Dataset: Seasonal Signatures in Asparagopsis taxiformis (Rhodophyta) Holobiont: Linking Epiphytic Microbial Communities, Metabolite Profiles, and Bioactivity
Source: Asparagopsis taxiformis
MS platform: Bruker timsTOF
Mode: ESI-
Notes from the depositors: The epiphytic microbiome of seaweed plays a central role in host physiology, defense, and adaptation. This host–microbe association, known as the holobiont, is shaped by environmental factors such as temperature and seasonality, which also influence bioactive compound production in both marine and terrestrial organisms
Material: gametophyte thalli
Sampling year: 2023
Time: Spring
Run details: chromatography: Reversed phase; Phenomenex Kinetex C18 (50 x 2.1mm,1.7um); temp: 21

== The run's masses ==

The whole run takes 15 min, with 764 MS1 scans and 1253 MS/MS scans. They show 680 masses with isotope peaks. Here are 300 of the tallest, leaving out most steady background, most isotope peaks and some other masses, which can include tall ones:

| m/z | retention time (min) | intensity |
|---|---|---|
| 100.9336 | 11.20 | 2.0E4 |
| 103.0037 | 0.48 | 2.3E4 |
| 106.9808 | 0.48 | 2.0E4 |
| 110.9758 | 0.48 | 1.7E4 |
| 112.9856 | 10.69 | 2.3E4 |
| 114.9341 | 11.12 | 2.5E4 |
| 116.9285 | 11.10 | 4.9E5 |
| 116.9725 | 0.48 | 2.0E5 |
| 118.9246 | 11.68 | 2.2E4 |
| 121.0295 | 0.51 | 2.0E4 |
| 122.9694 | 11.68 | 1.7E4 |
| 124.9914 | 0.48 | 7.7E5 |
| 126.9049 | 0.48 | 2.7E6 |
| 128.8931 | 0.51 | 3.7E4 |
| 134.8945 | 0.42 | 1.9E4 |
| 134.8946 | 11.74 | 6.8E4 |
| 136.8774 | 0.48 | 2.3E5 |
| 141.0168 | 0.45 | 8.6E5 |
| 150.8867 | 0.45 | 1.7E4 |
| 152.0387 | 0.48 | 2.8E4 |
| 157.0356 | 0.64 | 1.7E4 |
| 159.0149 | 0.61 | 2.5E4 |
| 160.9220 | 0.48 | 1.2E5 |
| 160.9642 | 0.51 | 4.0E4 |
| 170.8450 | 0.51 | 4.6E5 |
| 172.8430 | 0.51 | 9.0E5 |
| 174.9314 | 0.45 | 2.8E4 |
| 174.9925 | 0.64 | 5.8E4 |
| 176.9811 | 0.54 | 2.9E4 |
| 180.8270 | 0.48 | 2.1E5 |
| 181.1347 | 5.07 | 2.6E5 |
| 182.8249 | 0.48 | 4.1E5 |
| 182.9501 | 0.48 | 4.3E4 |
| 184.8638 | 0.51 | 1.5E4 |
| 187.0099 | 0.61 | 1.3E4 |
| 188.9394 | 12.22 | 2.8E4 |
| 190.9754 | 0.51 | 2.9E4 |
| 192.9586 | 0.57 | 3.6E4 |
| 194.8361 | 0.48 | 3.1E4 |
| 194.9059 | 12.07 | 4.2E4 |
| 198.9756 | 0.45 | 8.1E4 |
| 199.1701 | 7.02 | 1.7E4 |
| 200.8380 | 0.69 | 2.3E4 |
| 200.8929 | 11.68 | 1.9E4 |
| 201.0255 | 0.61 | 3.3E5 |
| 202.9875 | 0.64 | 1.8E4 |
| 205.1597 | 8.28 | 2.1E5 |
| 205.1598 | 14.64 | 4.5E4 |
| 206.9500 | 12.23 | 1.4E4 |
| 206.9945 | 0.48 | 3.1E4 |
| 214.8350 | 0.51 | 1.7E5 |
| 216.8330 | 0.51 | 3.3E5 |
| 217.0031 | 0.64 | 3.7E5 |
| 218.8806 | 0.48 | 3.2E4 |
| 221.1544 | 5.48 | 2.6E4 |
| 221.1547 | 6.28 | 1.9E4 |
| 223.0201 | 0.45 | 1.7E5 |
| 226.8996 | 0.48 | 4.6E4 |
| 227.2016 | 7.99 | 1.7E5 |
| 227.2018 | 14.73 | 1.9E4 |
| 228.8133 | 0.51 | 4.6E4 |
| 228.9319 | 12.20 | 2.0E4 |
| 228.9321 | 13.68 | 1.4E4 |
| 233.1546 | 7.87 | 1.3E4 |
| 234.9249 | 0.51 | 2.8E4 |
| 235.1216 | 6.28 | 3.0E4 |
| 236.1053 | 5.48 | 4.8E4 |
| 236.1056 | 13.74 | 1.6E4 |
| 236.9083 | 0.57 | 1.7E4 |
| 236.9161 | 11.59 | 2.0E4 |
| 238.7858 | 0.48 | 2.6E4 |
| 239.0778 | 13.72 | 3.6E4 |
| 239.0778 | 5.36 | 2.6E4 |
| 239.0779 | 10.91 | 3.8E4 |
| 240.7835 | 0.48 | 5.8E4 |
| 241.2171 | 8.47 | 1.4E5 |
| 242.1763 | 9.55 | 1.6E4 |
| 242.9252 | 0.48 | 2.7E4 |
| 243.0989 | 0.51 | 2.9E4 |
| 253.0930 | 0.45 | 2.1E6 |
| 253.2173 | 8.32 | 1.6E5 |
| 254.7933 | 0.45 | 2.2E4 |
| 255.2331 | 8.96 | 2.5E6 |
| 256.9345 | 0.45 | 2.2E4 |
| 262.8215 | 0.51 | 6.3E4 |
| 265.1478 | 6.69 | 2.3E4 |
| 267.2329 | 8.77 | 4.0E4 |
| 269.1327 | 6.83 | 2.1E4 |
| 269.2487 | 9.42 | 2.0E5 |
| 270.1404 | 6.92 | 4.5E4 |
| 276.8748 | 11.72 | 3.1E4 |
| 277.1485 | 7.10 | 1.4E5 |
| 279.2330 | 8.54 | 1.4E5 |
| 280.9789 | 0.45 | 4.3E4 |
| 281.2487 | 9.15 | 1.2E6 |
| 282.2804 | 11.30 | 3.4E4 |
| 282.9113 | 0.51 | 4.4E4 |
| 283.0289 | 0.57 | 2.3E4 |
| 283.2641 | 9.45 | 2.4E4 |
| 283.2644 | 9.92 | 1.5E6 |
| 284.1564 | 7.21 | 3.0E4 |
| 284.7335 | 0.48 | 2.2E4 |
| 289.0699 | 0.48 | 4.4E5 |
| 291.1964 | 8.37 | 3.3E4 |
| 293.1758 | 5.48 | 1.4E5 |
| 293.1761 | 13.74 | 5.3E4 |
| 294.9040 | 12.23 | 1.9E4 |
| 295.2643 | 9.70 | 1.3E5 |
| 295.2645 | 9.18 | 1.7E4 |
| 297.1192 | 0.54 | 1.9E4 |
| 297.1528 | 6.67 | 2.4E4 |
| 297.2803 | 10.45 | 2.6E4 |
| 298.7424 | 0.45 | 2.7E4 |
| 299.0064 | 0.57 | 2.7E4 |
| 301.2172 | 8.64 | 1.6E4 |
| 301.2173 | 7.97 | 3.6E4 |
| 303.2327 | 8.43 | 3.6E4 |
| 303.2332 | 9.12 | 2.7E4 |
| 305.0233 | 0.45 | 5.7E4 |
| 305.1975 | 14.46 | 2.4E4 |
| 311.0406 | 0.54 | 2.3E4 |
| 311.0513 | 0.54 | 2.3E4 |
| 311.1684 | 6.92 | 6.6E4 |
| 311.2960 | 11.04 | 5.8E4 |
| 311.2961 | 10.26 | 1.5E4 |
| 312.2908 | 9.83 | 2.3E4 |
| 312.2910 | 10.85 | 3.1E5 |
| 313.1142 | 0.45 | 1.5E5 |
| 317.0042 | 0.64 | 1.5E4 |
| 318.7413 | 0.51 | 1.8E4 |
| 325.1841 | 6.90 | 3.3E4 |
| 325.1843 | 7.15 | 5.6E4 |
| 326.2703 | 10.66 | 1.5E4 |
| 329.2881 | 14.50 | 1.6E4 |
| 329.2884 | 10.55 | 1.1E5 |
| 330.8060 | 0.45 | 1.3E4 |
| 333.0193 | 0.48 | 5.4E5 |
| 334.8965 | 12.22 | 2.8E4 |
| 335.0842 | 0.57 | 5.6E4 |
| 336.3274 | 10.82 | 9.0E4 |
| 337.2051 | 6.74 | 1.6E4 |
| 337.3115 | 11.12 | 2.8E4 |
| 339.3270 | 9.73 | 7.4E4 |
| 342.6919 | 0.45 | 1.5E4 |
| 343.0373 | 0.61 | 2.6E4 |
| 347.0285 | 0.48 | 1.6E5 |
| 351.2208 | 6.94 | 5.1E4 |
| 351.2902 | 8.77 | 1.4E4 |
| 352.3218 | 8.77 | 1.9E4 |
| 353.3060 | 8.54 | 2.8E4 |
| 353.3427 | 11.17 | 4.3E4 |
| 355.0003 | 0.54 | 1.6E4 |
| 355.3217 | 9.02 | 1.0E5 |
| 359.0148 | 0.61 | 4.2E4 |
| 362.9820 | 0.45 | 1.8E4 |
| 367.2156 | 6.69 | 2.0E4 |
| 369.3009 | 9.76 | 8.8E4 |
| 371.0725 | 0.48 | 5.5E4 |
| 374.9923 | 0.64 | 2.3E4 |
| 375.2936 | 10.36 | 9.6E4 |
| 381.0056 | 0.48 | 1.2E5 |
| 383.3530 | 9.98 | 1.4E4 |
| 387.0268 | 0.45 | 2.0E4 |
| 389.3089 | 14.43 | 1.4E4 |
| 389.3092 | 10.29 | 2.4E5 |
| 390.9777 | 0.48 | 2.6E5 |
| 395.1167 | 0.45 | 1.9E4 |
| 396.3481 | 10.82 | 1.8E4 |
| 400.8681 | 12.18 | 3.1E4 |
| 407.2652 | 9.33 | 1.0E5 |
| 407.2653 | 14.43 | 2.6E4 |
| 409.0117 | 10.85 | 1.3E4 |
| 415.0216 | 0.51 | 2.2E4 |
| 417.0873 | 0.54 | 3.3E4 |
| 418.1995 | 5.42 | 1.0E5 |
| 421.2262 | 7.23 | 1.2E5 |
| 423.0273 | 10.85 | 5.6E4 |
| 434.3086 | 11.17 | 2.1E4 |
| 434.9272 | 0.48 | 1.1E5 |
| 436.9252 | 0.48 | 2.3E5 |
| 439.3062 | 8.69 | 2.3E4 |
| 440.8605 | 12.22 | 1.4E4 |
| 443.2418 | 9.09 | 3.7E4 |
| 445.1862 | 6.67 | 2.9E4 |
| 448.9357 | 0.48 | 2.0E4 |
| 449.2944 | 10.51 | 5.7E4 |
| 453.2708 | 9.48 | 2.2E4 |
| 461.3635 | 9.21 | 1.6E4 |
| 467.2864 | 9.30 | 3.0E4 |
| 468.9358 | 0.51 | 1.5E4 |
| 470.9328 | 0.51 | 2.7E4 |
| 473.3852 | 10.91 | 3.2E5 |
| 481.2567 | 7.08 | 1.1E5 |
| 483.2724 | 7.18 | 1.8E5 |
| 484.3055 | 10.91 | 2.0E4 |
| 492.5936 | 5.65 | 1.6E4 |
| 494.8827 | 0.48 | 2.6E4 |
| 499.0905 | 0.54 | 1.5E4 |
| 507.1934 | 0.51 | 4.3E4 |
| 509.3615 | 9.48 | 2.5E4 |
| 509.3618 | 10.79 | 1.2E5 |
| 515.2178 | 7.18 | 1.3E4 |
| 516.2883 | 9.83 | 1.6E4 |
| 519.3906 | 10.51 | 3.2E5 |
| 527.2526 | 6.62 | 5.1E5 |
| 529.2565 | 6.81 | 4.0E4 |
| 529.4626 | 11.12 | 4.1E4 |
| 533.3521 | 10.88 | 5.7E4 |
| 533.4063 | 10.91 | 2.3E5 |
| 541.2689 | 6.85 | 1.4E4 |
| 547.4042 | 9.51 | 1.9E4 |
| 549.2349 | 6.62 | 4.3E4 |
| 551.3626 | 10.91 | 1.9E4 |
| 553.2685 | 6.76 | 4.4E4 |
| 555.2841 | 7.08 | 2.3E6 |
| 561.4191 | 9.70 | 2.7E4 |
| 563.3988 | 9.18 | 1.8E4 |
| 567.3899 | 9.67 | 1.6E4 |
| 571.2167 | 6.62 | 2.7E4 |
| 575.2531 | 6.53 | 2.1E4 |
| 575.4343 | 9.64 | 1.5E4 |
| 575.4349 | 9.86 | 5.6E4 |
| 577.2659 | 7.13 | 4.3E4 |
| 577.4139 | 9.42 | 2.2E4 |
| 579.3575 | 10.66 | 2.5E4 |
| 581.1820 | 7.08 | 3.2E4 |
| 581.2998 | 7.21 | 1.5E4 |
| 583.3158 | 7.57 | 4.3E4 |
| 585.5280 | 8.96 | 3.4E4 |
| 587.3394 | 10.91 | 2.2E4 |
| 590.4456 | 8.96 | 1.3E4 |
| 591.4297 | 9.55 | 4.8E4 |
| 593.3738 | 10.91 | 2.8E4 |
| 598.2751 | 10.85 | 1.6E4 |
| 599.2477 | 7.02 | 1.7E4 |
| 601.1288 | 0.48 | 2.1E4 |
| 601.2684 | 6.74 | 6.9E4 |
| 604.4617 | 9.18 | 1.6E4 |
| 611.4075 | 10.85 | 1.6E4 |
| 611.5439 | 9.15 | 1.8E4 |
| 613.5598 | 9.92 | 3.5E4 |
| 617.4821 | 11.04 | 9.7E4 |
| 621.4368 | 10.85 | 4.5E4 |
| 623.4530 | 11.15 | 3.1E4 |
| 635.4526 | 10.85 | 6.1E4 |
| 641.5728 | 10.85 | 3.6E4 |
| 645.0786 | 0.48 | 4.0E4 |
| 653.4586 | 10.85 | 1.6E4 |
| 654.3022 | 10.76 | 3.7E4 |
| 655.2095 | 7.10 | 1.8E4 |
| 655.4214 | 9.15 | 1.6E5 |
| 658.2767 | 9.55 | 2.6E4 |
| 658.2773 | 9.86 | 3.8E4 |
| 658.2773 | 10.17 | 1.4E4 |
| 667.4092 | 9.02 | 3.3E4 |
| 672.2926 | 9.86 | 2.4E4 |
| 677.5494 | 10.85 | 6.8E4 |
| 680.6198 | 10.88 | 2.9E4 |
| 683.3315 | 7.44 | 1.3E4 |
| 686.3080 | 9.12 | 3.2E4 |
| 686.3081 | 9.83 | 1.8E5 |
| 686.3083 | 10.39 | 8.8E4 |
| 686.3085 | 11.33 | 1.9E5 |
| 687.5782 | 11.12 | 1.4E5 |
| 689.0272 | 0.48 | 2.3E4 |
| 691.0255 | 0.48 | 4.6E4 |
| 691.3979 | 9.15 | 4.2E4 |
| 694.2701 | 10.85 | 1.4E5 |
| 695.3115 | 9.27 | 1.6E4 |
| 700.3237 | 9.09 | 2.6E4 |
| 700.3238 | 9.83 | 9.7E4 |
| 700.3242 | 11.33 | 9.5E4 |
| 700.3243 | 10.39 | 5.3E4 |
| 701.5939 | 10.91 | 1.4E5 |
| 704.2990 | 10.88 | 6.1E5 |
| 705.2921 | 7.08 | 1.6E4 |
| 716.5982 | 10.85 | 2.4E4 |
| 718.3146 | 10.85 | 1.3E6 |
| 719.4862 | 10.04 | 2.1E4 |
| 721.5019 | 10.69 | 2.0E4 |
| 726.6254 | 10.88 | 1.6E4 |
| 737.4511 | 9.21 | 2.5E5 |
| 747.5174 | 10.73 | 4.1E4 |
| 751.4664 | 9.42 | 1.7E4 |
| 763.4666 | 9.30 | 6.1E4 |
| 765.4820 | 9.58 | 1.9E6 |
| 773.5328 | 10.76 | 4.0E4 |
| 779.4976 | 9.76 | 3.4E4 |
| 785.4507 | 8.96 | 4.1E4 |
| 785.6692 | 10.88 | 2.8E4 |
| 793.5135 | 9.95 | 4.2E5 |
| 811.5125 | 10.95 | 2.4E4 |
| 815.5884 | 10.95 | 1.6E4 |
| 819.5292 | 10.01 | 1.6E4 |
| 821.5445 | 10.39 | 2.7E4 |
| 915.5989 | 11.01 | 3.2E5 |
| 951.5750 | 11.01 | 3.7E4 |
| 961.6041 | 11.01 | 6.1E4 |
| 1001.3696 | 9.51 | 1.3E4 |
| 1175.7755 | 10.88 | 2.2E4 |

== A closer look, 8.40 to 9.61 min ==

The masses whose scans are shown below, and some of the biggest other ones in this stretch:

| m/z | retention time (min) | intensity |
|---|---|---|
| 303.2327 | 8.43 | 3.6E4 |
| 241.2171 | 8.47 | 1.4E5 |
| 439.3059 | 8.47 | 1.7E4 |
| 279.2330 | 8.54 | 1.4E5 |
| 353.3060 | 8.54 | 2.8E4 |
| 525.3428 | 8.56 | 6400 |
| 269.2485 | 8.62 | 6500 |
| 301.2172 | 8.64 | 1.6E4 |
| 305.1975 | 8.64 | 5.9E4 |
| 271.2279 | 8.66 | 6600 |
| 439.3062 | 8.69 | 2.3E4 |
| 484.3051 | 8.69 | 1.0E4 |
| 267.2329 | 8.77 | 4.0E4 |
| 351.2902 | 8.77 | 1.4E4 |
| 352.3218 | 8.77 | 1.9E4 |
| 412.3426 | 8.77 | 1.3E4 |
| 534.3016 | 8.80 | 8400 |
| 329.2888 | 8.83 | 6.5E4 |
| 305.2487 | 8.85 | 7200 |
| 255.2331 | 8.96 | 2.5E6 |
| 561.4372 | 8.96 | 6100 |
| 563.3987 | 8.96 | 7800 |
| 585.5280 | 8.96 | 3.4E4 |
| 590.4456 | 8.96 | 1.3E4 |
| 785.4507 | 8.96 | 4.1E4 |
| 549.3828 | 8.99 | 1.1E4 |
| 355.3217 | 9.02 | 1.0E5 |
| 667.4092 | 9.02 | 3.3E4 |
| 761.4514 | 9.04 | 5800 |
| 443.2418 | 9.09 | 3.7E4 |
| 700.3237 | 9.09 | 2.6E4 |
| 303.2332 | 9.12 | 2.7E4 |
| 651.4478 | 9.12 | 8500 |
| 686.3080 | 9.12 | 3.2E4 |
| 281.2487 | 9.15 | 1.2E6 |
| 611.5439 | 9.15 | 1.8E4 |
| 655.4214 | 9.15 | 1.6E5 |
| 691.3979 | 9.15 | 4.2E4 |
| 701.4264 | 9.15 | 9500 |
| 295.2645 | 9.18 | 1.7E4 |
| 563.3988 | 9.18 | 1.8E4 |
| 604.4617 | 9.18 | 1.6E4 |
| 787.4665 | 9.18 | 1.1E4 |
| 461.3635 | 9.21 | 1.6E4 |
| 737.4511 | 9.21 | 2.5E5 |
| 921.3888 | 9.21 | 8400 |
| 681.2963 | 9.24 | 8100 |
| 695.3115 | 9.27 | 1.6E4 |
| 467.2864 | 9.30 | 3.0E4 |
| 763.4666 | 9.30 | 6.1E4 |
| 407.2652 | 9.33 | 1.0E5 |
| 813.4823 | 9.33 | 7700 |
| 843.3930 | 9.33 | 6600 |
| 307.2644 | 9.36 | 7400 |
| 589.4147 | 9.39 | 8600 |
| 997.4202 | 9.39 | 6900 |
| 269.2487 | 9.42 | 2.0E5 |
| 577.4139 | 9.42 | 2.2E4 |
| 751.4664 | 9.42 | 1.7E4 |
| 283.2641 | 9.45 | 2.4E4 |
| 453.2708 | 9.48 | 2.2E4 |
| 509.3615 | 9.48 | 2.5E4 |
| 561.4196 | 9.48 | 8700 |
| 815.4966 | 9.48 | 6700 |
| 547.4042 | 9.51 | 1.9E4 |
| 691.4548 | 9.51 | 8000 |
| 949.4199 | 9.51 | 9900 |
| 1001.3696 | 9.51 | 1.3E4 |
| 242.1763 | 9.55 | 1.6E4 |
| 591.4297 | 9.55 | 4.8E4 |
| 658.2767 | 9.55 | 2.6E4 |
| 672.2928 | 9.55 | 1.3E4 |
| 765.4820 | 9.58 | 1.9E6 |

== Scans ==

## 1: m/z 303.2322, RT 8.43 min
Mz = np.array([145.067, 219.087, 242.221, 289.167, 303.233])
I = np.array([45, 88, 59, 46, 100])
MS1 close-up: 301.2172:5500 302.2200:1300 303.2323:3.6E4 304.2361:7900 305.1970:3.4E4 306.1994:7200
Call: Ion formula probably C20H31O2-. Some main peaks are unassigned, so the spectrum may be mixed.

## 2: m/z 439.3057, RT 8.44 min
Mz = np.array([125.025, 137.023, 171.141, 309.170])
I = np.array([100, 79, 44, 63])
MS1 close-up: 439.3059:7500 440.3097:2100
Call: Ion formula probably C25H43O6-. This scan alone may not settle the call.

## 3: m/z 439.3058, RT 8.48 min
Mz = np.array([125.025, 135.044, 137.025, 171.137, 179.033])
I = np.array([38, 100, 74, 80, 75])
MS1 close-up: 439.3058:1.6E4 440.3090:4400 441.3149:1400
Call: Ion formula probably C25H43O6-. This scan alone may not settle the call.

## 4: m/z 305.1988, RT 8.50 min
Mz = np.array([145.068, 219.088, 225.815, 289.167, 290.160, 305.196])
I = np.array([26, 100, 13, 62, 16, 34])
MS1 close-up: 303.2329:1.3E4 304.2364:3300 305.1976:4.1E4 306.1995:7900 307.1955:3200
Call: Ion formula probably C15H29O6-. This scan alone may not settle the call. Confidence 0.79.
Fragment ions: 305.196 precursor; 289.167 C14H25O6- (loss of CH4); 219.088 C9H15O6- (loss of C6H14)

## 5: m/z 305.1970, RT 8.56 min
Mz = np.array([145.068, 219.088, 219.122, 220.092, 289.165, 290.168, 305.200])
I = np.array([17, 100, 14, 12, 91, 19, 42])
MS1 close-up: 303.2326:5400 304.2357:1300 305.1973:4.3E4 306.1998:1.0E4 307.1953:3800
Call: Ion formula probably C15H29O6-. This scan alone may not settle the call. Confidence 0.79.
Fragment ions: 305.200 precursor; 289.165 C14H25O6- (loss of CH4); 219.088 C9H15O6- (loss of C6H14)

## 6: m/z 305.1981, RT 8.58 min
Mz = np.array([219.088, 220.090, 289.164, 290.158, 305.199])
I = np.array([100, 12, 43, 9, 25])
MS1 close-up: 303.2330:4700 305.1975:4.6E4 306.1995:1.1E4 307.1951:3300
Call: Ion formula probably C15H29O6-. This scan alone may not settle the call. Confidence 0.79.
Fragment ions: 305.199 precursor; 219.088 C9H15O6- (loss of C6H14)

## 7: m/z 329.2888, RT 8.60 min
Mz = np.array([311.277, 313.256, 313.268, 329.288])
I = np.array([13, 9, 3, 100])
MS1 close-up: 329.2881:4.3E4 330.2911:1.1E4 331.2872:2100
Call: Ion formula probably C20H41OS-. Confidence 0.80.
Fragment ions: 329.288 precursor; 313.256 C19H37OS- (loss of CH4); 311.277 C20H39S- (loss of H2O)

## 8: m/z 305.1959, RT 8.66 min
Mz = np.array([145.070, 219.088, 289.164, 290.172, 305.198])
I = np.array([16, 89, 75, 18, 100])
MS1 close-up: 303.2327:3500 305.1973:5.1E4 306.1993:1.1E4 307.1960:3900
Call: Ion formula probably C15H29O6-. This scan alone may not settle the call.

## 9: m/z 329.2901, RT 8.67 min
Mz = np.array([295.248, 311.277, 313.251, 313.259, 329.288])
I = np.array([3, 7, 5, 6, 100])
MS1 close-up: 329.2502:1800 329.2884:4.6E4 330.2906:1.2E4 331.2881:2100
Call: Ion formula probably C20H41OS-. This scan alone may not settle the call.

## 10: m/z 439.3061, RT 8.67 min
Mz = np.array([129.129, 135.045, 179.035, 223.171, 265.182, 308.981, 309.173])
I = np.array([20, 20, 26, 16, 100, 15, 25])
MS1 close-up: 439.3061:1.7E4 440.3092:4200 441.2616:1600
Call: Likely formula C25H44O6 ([M-H]-, ion C25H43O6-). Confidence 0.97.
Fragment ions: 265.182 C16H25O3-; 223.171 C14H23O2-; 179.035 C9H7O4-; 135.045 C8H7O2-; 129.129 C8H17O-
Ranked candidates for C25H44O6 [M-H]-: 3,4-bis(2-ethylhexoxycarbonyl)cyclohexane-1-carboxylic acid, CCCCC(CC)COC(=O)C1CCC(C(=O)O)CC1C(=O)OCC(CC)CCCC: 0.05; CC(C)CCCCCOC(=O)C1CCCC(C(=O)O)C1C(=O)OCCCCCC(C)C: 0.04; 2,6-bis(2-ethylhexoxycarbonyl)cyclohexane-1-carboxylic acid, CCCCC(CC)COC(=O)C1CCCC(C(=O)OCC(CC)CCCC)C1C(=O)O: 0.04; CC(C)CCCCCOC(=O)C1CCC(C(=O)O)CC1C(=O)OCCCCCC(C)C: 0.03; 4,6-bis(2-ethylhexoxycarbonyl)hept-6-enoic acid, C=C(CC(CCC(=O)O)C(=O)OCC(CC)CCCC)C(=O)OCC(CC)CCCC: 0.03; none of these: 0.81

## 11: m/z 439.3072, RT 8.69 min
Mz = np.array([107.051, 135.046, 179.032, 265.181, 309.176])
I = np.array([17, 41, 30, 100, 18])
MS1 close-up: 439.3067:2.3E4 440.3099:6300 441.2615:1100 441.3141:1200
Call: Likely formula C25H44O6 ([M-H]-, ion C25H43O6-). This scan alone may not settle the call. Confidence 0.77.
Fragment ions: 265.181 C16H25O3-; 107.051 C7H7O-
Ranked candidates for C25H44O6 [M-H]-: CC(C)CCCCCOC(=O)C1CCCC(C(=O)O)C1C(=O)OCCCCCC(C)C: 0.13; 2,3-bis(octoxycarbonyl)cyclohexane-1-carboxylic acid, CCCCCCCCOC(=O)C1CCCC(C(=O)O)C1C(=O)OCCCCCCCC: 0.05; 2,3-bis(2-ethylhexoxycarbonyl)cyclohexane-1-carboxylic acid, CCCCC(CC)COC(=O)C1CCCC(C(=O)O)C1C(=O)OCC(CC)CCCC: 0.04; 3,4-bis(octoxycarbonyl)cyclohexane-1-carboxylic acid, CCCCCCCCOC(=O)C1CCC(C(=O)O)CC1C(=O)OCCCCCCCC: 0.03; CC(C)CCCCCOC(=O)C1CCC(C(=O)O)CC1C(=O)OCCCCCC(C)C: 0.03; none of these: 0.72

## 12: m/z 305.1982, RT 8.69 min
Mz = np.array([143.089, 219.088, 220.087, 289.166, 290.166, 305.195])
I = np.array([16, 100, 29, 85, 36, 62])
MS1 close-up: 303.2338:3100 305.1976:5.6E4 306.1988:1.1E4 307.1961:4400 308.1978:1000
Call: Ion formula probably C15H29O6-. This scan alone may not settle the call. Confidence 0.79.
Fragment ions: 305.195 precursor; 289.166 C14H25O6- (loss of CH4); 219.088 C9H15O6- (loss of C6H14)

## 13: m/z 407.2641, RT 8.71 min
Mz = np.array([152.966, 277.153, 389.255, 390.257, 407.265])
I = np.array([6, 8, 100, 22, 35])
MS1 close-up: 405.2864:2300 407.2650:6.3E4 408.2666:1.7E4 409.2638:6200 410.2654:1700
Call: Ion formula probably C20H39O8-. This scan alone may not settle the call. Confidence 0.79.
Fragment ions: 407.265 precursor; 389.255 C20H37O7- (loss of H2O)

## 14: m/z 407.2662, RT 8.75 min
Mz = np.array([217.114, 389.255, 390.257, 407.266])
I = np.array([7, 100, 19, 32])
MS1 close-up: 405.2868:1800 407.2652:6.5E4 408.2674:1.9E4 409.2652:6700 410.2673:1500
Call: Ion formula probably C20H39O8-. This scan alone may not settle the call. Confidence 0.82.
Fragment ions: 407.266 precursor; 389.255 C20H37O7- (loss of H2O)

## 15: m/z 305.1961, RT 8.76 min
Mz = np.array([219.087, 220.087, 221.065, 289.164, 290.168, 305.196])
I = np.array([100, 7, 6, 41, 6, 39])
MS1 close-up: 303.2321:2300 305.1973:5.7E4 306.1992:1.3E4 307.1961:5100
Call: Ion formula probably C15H29O6-. This scan alone may not settle the call. Confidence 0.79.
Fragment ions: 305.196 precursor; 219.087 C9H15O6- (loss of C6H14)

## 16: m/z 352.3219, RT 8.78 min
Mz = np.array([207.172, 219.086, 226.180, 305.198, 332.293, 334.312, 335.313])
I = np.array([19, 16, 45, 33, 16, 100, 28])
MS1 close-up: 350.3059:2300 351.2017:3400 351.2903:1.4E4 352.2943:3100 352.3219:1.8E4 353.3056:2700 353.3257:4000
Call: Ion formula C22H42NO2-; adduct and structure open. This scan alone may not settle the call.

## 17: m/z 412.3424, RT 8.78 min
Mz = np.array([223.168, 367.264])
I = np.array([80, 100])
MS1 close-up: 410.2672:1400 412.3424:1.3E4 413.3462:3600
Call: Ion formula probably C24H46NO4-. This ion alone may not settle the call. Some main peaks are unassigned, so the spectrum may be mixed.

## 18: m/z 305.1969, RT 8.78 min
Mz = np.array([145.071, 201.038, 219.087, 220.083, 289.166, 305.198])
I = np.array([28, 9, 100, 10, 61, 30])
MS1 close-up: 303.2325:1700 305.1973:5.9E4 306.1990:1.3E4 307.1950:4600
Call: Ion formula probably C15H29O6-. This scan alone may not settle the call. Confidence 0.79.
Fragment ions: 305.198 precursor; 289.166 C14H25O6- (loss of CH4); 219.087 C9H15O6- (loss of C6H14)

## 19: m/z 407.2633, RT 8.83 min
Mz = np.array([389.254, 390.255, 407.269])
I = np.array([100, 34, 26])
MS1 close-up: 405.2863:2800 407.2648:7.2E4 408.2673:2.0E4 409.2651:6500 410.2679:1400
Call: Ion formula probably C20H39O8-. This scan alone may not settle the call. Confidence 0.79.
Fragment ions: 407.269 precursor; 389.254 C20H37O7- (loss of H2O)

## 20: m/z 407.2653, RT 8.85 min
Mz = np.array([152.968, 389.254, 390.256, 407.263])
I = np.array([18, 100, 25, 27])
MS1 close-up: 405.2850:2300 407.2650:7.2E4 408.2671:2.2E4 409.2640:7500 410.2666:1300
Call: Ion formula probably C20H39O8-. This scan alone may not settle the call. Confidence 0.79.
Fragment ions: 407.263 precursor; 389.254 C20H37O7- (loss of H2O)

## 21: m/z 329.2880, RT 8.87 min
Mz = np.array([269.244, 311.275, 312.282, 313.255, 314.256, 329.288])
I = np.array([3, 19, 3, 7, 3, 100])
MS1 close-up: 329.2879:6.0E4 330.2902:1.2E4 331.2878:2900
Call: Ion formula probably C20H41OS-. This scan alone may not settle the call.

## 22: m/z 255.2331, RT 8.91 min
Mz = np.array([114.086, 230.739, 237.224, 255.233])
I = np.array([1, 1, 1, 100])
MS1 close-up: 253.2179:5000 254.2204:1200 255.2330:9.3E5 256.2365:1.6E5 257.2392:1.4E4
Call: Ion formula probably C16H31O2-. This scan alone may not settle the call.

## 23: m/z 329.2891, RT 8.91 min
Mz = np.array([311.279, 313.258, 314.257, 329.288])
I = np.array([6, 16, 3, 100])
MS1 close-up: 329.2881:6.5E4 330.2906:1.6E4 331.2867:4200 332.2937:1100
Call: Ion formula probably C20H41OS-. This scan alone may not settle the call. Confidence 0.79.
Fragment ions: 329.288 precursor; 313.258 C19H37OS- (loss of CH4); 311.279 C20H39S- (loss of H2O)

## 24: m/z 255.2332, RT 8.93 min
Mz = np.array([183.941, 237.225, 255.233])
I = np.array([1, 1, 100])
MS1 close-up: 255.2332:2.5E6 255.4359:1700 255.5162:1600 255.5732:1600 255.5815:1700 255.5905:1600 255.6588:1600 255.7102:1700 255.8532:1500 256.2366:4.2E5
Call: Ion formula C16H31O2-; adduct and structure open. This scan alone may not settle the call.

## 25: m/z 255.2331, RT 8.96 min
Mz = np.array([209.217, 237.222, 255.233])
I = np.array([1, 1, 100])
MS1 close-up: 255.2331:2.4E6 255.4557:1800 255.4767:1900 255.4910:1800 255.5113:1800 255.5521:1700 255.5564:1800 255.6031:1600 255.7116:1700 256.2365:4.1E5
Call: Likely formula C16H32O2 ([M-H]-, ion C16H31O2-). This scan alone may not settle the call. Confidence 0.88.
Fragment ions: 255.233 precursor; 237.222 C16H29O- (loss of H2O)

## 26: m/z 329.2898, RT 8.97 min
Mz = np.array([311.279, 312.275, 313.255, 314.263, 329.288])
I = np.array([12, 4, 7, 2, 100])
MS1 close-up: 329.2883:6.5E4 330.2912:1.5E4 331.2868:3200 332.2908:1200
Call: Ion formula probably C20H41OS-. This scan alone may not settle the call.

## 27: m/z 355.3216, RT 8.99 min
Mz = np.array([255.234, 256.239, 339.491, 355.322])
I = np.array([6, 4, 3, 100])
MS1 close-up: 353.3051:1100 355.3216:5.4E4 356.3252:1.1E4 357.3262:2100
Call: Ion formula C22H43O3-; adduct and structure open.

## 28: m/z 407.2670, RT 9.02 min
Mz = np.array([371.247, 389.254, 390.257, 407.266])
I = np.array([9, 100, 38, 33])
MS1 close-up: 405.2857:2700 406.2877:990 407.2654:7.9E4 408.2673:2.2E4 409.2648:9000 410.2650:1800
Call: Ion formula C20H39O8-; adduct and structure open. This scan alone may not settle the call. Confidence 0.91.
Fragment ions: 407.266 precursor; 389.254 C20H37O7- (loss of H2O)

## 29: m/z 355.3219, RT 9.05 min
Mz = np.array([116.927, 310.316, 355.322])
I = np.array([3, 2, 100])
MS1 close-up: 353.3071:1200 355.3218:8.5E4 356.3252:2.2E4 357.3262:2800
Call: Ion formula C22H43O3-; adduct and structure open. This scan alone may not settle the call.

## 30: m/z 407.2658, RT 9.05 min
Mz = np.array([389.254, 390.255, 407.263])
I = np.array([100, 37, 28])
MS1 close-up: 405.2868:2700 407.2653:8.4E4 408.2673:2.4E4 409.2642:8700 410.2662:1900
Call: Ion formula C20H39O8-; adduct and structure open. This scan alone may not settle the call. Confidence 0.91.
Fragment ions: 407.263 precursor; 389.254 C20H37O7- (loss of H2O)

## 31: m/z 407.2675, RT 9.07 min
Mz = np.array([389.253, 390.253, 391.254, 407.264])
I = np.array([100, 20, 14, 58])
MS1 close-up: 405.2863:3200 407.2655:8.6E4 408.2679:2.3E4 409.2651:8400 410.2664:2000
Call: Ion formula C20H39O8-; adduct and structure open. This scan alone may not settle the call. Confidence 0.90.
Fragment ions: 407.264 precursor; 389.253 C20H37O7- (loss of H2O)

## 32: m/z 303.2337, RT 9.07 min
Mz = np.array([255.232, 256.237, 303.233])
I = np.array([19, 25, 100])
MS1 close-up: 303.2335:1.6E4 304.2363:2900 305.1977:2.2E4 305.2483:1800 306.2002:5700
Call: Ion formula probably C20H31O2-. This scan alone may not settle the call.

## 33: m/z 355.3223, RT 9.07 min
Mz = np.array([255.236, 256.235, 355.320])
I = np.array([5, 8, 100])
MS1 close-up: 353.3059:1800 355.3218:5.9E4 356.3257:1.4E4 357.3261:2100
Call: Ion formula C22H43O3-; adduct and structure open. This scan alone may not settle the call.

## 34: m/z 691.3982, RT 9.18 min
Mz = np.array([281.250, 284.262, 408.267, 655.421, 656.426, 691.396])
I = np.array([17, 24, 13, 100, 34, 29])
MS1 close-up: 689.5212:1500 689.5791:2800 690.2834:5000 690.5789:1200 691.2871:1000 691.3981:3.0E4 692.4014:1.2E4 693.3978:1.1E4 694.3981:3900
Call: Likely formula C39H60O8 ([M+Cl]-, ion C39H60ClO8-). This ion alone may not settle the call. Confidence 0.90.
Fragment ions: 691.396 precursor; 655.421 C39H59O8- (loss of HCl); 408.267 C27H36O3-•

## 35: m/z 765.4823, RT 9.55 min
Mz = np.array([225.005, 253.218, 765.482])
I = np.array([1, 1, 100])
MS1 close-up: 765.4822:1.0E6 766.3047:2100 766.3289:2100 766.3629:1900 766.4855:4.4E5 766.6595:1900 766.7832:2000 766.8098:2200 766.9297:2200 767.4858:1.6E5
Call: A weak lead: SQDG 30:0, C39H74O12S, [M-H]-. This scan alone may not settle the call. Confidence 0.67.
Fragment ions: 765.482 precursor; 253.218 C16H29O2-; 225.005 C9H5O7-

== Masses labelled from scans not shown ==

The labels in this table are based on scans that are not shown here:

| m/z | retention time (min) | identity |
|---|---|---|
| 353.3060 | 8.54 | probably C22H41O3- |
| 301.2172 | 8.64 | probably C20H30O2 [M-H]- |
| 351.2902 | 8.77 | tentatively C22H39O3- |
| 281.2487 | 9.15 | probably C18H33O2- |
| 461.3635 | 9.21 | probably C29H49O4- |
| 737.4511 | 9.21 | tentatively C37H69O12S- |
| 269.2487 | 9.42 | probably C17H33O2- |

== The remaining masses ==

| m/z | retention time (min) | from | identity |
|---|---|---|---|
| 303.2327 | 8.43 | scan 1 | tentatively C20H31O2- (the spectrum may be mixed) |
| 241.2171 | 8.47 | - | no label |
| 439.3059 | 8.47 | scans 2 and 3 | tentatively C25H43O6- |
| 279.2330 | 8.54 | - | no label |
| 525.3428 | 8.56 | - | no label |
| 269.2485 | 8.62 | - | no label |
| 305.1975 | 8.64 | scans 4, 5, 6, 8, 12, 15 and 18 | tentatively C15H29O6- |
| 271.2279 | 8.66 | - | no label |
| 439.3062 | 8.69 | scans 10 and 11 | probably C25H44O6 [M-H]- |
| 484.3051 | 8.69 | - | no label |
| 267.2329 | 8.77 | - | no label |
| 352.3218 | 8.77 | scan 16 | probably C22H42NO2- |
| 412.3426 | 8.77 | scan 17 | tentatively C24H46NO4- (the spectrum may be mixed) |
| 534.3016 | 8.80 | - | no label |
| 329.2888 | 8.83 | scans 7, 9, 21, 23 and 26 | tentatively C20H41OS- |
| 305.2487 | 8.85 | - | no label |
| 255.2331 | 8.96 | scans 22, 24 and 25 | probably C16H32O2 [M-H]- |
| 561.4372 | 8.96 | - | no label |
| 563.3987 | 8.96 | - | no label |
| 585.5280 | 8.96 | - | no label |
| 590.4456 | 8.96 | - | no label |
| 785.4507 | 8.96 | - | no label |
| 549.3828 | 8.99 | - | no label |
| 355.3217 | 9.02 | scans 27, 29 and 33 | probably C22H43O3- |
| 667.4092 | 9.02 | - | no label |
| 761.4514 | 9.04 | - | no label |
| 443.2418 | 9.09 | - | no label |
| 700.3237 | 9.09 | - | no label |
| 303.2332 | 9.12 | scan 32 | tentatively C20H31O2- |
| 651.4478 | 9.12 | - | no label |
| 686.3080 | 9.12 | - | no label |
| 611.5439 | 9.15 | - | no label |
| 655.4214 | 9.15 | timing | probably [M-H]- of the molecule that gives 691.3979 (C39H60O8) |
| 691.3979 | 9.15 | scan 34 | probably C39H60O8 [M+Cl]- |
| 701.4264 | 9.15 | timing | probably [M+HCOO]- of the molecule that gives 691.3979 (C39H60O8) |
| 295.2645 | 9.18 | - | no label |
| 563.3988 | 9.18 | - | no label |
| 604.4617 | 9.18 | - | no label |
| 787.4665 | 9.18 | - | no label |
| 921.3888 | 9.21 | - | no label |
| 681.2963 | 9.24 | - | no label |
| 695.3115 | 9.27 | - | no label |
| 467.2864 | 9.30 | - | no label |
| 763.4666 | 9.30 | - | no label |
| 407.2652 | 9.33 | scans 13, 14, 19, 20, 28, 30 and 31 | tentatively C20H39O8- |
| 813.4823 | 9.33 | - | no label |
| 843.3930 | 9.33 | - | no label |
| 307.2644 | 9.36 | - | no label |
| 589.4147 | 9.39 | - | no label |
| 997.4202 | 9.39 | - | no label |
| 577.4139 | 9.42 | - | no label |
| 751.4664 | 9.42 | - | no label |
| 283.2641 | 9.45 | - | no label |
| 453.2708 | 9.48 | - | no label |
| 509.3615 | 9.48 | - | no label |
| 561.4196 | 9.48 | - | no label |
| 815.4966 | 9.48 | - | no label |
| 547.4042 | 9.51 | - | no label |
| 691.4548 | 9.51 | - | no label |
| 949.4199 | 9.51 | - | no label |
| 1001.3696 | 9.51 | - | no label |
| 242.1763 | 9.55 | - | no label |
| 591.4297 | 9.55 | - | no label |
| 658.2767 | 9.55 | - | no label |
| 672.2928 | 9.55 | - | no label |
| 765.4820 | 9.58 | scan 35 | tentatively SQDG 30:0, C39H74O12S [M-H]- |

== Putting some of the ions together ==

- At 9.15 min, 3 masses probably come from one molecule, C39H60O8: 691.3979 [M+Cl]-, 655.4214 [M-H]- and 701.4264 [M+HCOO]-.